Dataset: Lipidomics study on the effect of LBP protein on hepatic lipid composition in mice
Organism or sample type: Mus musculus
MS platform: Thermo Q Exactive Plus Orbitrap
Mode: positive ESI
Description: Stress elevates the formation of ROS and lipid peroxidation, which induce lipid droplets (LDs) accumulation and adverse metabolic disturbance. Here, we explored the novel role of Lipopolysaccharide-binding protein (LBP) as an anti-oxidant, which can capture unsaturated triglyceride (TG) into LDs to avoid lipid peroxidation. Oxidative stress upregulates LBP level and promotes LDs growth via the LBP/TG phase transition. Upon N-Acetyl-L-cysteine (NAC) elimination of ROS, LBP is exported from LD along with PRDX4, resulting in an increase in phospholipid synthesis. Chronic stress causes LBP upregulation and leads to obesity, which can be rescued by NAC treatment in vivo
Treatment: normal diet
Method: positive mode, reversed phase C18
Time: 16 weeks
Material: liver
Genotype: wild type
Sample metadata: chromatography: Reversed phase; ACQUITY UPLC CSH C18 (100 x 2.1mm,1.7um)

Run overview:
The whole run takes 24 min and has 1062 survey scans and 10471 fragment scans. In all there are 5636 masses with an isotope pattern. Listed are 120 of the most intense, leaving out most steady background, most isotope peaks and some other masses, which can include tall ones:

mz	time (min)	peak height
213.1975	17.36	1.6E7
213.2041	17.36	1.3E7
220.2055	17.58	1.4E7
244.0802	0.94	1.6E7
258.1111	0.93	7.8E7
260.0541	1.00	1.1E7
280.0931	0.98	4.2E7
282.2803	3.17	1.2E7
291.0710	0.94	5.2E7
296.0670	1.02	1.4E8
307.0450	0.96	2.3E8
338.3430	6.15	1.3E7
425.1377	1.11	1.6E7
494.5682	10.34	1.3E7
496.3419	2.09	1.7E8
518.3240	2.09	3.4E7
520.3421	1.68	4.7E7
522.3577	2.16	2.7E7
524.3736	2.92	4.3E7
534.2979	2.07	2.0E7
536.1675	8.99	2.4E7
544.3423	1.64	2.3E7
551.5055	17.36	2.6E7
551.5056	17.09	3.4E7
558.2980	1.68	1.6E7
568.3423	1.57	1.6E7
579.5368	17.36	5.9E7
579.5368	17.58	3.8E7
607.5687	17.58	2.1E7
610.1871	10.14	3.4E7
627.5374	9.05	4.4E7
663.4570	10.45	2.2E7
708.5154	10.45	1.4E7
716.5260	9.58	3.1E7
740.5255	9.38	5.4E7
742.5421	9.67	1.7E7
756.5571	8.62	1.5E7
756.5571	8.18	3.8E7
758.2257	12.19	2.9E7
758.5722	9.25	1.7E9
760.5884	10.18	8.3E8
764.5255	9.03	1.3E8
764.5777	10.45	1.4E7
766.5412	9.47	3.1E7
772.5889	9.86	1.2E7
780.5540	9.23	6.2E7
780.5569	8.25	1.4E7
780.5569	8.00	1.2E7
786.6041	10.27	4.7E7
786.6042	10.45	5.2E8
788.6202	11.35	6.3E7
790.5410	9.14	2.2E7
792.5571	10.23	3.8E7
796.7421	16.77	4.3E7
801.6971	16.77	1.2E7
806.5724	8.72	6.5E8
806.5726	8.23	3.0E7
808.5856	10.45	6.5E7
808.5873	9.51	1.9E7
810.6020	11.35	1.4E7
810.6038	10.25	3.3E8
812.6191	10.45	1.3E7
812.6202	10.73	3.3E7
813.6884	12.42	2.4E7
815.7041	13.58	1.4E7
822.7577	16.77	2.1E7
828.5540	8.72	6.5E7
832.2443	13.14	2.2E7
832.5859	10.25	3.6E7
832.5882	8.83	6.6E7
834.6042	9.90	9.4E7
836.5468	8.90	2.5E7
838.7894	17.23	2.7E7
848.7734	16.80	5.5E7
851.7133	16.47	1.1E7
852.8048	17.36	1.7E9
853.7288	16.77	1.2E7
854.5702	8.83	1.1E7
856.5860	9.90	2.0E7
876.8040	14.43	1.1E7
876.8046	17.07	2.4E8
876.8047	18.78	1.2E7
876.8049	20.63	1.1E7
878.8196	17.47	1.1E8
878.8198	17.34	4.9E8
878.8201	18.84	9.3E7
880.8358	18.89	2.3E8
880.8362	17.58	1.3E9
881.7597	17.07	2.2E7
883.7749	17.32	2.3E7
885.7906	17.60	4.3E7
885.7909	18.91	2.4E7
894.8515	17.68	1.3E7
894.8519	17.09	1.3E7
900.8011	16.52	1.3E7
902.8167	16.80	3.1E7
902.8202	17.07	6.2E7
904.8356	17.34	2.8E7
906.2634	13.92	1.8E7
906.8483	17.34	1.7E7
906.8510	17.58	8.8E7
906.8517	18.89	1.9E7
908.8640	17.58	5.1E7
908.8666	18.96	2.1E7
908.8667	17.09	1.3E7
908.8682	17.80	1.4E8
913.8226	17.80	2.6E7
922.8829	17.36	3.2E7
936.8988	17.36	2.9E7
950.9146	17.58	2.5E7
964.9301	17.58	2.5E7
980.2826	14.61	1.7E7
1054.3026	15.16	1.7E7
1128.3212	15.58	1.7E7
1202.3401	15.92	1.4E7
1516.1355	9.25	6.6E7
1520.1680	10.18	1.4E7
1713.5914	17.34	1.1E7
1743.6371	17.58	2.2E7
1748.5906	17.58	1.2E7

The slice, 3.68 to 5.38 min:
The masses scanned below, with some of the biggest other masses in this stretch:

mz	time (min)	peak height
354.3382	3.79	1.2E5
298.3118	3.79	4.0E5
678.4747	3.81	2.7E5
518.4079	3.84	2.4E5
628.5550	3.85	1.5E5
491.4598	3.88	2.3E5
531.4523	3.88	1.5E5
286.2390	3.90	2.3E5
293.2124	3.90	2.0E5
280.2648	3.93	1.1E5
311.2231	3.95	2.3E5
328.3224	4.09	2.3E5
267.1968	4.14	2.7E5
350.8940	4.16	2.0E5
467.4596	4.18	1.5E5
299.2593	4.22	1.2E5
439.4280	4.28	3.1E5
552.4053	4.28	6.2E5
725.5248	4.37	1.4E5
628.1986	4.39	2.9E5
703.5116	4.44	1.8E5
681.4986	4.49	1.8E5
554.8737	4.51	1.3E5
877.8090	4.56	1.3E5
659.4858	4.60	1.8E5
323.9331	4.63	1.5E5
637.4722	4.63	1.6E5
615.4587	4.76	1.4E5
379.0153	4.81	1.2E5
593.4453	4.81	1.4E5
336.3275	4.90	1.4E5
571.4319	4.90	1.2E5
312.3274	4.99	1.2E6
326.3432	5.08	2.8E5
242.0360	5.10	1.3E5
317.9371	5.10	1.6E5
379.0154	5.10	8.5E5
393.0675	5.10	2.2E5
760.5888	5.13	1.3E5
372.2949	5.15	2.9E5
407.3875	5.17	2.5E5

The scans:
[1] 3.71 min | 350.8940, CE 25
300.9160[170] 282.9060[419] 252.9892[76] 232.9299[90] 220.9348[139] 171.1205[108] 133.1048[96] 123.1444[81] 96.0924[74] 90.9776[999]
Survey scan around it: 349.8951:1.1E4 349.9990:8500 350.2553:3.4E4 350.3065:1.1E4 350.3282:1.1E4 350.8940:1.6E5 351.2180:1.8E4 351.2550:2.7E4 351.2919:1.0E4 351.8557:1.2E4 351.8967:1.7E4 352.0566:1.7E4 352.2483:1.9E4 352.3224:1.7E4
Reads as inorganic or metal-containing ion. (p = 0.80)

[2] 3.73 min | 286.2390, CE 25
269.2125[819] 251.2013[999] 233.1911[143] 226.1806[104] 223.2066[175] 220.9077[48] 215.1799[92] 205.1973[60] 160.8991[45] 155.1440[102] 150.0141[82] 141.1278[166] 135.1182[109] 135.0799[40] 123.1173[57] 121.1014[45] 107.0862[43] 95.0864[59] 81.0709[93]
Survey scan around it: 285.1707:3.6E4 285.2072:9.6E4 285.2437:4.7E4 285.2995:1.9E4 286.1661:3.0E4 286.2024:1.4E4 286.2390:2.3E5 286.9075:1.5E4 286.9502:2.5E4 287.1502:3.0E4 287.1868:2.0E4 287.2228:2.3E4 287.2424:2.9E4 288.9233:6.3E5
Likely formula C16H28O3 ([M+NH4]+, ion C16H32NO3+). (p = 0.86).
Annotated peaks:
  81.0709 = C6H9+
  95.0864 = C7H11+
  107.0862 = C8H11+
  121.1014 = C9H13+
  123.1173 = C9H15+
  135.1182 = C10H15+
  141.1278 = C9H17O+
  155.1440 = C10H19O+
  205.1973 = C15H25+
  223.2066 = C15H27O+
  233.1911 = C16H25O+
  269.2125 = C16H29O3+

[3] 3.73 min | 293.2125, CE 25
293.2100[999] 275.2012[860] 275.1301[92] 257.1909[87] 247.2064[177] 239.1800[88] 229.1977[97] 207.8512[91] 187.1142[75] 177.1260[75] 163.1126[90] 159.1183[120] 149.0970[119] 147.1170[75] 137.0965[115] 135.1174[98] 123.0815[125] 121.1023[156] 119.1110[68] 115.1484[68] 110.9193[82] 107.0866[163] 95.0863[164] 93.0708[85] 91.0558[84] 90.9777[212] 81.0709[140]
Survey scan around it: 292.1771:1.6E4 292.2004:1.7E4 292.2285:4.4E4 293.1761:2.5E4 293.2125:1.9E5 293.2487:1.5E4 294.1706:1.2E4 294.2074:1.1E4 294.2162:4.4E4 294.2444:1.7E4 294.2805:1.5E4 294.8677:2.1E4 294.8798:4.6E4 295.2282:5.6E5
Precursor loses CH2O2 + H2O to 229.1977. By mass alone: 159.1183 C12H15+, 149.0970 C10H13O+, 135.1174 C10H15+, 123.0815 C8H11O+, 121.1023 C9H13+, 107.0866 C8H11+, 95.0863 C7H11+, 93.0708 C7H9+, 81.0709 C6H9+. Formula: undetermined. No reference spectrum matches.

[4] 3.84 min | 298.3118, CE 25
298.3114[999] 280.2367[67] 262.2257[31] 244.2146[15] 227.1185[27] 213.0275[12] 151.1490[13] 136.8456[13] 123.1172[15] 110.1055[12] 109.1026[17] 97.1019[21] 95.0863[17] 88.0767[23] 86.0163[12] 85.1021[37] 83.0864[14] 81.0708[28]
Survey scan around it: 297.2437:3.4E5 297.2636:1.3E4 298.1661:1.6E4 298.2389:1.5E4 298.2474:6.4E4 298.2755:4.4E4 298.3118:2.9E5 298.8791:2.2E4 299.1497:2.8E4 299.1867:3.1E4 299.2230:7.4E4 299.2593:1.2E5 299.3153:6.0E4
Tentative composition C19H40NO+. A better scan would help confirm this.

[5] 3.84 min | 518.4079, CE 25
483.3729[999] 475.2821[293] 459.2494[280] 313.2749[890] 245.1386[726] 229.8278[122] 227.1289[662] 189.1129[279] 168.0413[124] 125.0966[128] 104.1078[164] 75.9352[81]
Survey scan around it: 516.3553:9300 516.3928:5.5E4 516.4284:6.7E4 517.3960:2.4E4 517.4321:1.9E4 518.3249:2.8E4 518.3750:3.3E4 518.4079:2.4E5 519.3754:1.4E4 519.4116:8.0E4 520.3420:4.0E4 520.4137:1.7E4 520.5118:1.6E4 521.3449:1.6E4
Tentative composition C28H56NO7+.

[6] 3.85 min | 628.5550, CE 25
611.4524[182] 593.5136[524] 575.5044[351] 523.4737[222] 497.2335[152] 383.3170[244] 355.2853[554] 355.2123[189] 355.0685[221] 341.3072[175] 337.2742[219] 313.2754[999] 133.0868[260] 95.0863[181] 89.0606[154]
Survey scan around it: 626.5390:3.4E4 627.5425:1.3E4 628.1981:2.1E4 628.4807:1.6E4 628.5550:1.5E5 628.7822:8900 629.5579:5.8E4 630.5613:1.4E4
Composition C37H74NO6+; not identified further. A better scan would help confirm this.

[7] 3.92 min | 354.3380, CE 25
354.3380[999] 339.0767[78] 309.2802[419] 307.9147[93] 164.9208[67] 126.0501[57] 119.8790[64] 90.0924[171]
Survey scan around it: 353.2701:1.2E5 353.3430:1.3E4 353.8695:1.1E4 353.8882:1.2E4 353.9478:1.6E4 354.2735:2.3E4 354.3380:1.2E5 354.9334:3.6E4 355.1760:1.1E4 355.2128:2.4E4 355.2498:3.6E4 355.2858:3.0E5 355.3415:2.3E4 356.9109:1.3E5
Likely formula C22H43NO2 ([M+H]+, ion C22H44NO2+).

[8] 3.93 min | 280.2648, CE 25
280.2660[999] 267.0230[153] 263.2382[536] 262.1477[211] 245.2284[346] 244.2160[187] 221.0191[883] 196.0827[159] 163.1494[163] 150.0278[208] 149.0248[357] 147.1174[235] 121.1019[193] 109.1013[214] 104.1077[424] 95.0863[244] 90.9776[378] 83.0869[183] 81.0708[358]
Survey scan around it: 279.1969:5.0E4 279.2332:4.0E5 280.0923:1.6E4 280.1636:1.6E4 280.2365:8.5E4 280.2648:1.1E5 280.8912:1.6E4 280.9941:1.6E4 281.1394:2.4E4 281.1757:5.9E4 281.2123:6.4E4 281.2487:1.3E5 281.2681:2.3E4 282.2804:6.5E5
Tentative composition C18H34NO+. The spectrum may be mixed.

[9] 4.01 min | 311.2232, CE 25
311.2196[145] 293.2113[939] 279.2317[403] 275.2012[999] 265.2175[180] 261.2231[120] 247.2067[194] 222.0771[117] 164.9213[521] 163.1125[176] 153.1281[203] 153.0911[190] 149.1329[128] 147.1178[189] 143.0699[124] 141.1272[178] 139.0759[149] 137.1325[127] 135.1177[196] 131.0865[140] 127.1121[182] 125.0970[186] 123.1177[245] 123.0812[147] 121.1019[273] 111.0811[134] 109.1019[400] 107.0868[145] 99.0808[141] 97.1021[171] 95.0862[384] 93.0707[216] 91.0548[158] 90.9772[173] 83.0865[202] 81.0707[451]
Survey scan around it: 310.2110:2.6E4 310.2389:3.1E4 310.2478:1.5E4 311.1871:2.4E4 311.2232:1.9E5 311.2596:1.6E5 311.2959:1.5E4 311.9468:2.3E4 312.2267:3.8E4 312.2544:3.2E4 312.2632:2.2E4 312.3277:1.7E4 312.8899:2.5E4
Composition C18H31O4+; not identified further. (p = 1.00) The spectrum may be mixed.
Annotated peaks:
  81.0707 = C6H9+
  83.0865 = C6H11+
  91.0548 = C7H7+
  93.0707 = C7H9+
  95.0862 = C7H11+
  97.1021 = C7H13+
  99.0808 = C6H11O+
  107.0868 = C8H11+
  109.1019 = C8H13+
  111.0811 = C7H11O+
  121.1019 = C9H13+
  123.0812 = C8H11O+
  123.1177 = C9H15+
  125.0970 = C8H13O+
  127.1121 = C8H15O+
  131.0865 = C10H11+
  135.1177 = C10H15+
  139.0759 = C8H11O2+
  147.1178 = C11H15+
  149.1329 = C11H17+
  153.1281 = C10H17O+
  163.1125 = C11H15O+

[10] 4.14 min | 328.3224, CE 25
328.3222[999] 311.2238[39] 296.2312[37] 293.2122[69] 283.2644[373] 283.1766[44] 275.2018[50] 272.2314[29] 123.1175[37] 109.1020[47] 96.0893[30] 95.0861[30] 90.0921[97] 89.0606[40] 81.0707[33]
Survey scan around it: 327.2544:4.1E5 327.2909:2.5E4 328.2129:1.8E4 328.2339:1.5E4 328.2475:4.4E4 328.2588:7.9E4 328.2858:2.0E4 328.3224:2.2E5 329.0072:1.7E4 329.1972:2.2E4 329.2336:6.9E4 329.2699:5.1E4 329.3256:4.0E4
Composition C20H42NO2+; not identified further.

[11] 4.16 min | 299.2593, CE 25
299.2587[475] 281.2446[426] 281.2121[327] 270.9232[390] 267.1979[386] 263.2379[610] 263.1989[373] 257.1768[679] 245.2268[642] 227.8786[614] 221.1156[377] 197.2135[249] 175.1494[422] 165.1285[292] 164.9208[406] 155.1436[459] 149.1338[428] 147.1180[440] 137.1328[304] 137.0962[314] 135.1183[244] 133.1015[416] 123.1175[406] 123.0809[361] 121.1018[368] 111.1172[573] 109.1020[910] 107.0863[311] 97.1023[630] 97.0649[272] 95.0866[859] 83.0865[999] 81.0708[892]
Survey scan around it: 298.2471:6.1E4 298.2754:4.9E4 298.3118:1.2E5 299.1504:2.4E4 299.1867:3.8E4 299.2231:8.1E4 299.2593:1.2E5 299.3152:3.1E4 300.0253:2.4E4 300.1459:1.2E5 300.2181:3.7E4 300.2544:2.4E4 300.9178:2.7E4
Likely formula C18H34O3 ([M+H]+, ion C18H35O3+). (p = 0.75) The spectrum may be mixed.
Annotated peaks:
  81.0708 = C6H9+
  83.0865 = C6H11+
  95.0866 = C7H11+
  97.0649 = C6H9O+
  97.1023 = C7H13+
  107.0863 = C8H11+
  109.1020 = C8H13+
  111.1172 = C8H15+
  121.1018 = C9H13+
  123.0809 = C8H11O+
  123.1175 = C9H15+
  133.1015 = C10H13+
  135.1183 = C10H15+
  137.1328 = C10H17+
  147.1180 = C11H15+
  149.1338 = C11H17+
  155.1436 = C10H19O+
  299.2587 = precursor
Chance of each structure for C18H34O3 [M+H]+:
  FA 18:1+1O, CCCCCCCCC1OC1CCCCCCCC(=O)O: 0.11
  10-Oxooctadecanoic acid, CCCCCCCCC(=O)CCCCCCCCC(=O)O: 0.05
  12-Oxooctadecanoic acid, CCCCCCC(=O)CCCCCCCCCCC(=O)O: 0.04
  other: 0.80

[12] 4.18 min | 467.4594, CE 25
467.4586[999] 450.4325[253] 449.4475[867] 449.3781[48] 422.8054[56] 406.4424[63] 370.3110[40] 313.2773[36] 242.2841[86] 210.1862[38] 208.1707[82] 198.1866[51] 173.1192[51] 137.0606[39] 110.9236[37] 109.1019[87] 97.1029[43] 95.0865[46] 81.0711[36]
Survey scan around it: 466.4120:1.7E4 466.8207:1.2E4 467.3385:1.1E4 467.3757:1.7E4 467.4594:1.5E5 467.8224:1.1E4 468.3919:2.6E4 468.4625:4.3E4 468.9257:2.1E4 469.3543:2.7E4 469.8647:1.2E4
By mass alone: 173.1192 C9H17O3+, 109.1019 C8H13+, 95.0865 C7H11+. Formula: undetermined. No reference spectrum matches.

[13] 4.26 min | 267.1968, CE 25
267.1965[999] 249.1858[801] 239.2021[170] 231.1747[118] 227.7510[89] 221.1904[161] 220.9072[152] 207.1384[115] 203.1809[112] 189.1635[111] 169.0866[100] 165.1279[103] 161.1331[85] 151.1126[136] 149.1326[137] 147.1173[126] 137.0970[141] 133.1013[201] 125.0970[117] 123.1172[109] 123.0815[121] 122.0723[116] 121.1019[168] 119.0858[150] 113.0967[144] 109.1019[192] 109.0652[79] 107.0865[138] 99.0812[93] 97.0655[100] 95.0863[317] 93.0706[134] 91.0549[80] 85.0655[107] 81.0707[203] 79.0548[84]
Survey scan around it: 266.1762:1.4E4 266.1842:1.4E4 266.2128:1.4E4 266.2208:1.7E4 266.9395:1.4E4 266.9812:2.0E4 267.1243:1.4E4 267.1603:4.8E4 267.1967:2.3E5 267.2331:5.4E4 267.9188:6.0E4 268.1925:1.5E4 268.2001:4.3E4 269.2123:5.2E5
Composition C16H27O3+; not identified further. (p = 1.00).
Annotated peaks:
  79.0548 = C6H7+
  81.0707 = C6H9+
  85.0655 = C5H9O+
  91.0549 = C7H7+
  93.0706 = C7H9+
  95.0863 = C7H11+
  97.0655 = C6H9O+
  99.0812 = C6H11O+
  107.0865 = C8H11+
  109.0652 = C7H9O+
  109.1019 = C8H13+
  113.0967 = C7H13O+
  119.0858 = C9H11+
  121.1019 = C9H13+
  123.0815 = C8H11O+
  123.1172 = C9H15+
  125.0970 = C8H13O+
  133.1013 = C10H13+
  137.0970 = C9H13O+
  147.1173 = C11H15+
  151.1126 = C10H15O+
  161.1331 = C12H17+
  165.1279 = C11H17O+
  169.0866 = C9H13O3+
  203.1809 = C15H23+
  239.2021 = C15H27O2+
  267.1965 = precursor

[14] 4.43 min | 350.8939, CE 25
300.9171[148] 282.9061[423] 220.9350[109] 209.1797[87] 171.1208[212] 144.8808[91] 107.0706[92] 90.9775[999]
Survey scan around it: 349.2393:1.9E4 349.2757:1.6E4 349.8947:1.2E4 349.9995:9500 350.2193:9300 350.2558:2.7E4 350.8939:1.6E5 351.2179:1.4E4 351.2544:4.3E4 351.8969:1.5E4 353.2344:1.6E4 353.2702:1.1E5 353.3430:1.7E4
Reads as inorganic or metal-containing ion. (p = 0.80)

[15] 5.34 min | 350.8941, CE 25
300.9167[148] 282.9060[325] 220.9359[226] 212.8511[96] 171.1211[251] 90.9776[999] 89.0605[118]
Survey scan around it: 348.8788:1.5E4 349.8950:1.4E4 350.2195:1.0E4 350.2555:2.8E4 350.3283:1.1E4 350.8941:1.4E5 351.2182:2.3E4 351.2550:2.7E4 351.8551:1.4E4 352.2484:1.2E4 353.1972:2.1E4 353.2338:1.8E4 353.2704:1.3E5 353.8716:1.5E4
Reads as inorganic or metal-containing ion. (p = 0.80)

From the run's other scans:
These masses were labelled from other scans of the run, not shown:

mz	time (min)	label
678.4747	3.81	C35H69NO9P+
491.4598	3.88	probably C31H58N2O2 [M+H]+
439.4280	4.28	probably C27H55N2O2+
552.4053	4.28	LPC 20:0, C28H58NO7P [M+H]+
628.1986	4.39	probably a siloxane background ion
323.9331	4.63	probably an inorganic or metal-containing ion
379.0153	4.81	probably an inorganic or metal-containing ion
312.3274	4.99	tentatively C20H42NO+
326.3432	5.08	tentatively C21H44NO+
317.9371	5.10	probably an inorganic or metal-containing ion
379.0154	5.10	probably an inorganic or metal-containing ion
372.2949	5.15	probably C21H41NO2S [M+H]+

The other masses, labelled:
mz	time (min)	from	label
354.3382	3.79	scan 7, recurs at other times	probably C22H43NO2 [M+H]+ (perhaps background, or a peak's tail)
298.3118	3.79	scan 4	tentatively C19H40NO+
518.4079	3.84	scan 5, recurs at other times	tentatively C28H56NO7+ (perhaps background, or a peak's tail)
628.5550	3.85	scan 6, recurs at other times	probably C37H74NO6+ (perhaps background, or a peak's tail)
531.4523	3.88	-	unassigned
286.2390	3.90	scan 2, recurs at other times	probably C16H28O3 [M+NH4]+ (perhaps background, or a peak's tail)
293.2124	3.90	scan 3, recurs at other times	unassigned (perhaps background, or a peak's tail)
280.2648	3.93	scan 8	tentatively C18H34NO+ (the spectrum may be mixed)
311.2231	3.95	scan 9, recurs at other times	C18H31O4+ (the spectrum may be mixed) (perhaps background, or a peak's tail)
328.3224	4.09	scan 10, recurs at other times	probably C20H42NO2+ (perhaps background, or a peak's tail)
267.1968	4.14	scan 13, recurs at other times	C16H27O3+ (perhaps background, or a peak's tail)
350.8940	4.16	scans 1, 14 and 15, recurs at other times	probably an inorganic or metal-containing ion (perhaps background, or a peak's tail)
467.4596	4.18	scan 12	unassigned
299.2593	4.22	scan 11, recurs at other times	probably C18H34O3 [M+H]+ (the spectrum may be mixed) (perhaps background, or a peak's tail)
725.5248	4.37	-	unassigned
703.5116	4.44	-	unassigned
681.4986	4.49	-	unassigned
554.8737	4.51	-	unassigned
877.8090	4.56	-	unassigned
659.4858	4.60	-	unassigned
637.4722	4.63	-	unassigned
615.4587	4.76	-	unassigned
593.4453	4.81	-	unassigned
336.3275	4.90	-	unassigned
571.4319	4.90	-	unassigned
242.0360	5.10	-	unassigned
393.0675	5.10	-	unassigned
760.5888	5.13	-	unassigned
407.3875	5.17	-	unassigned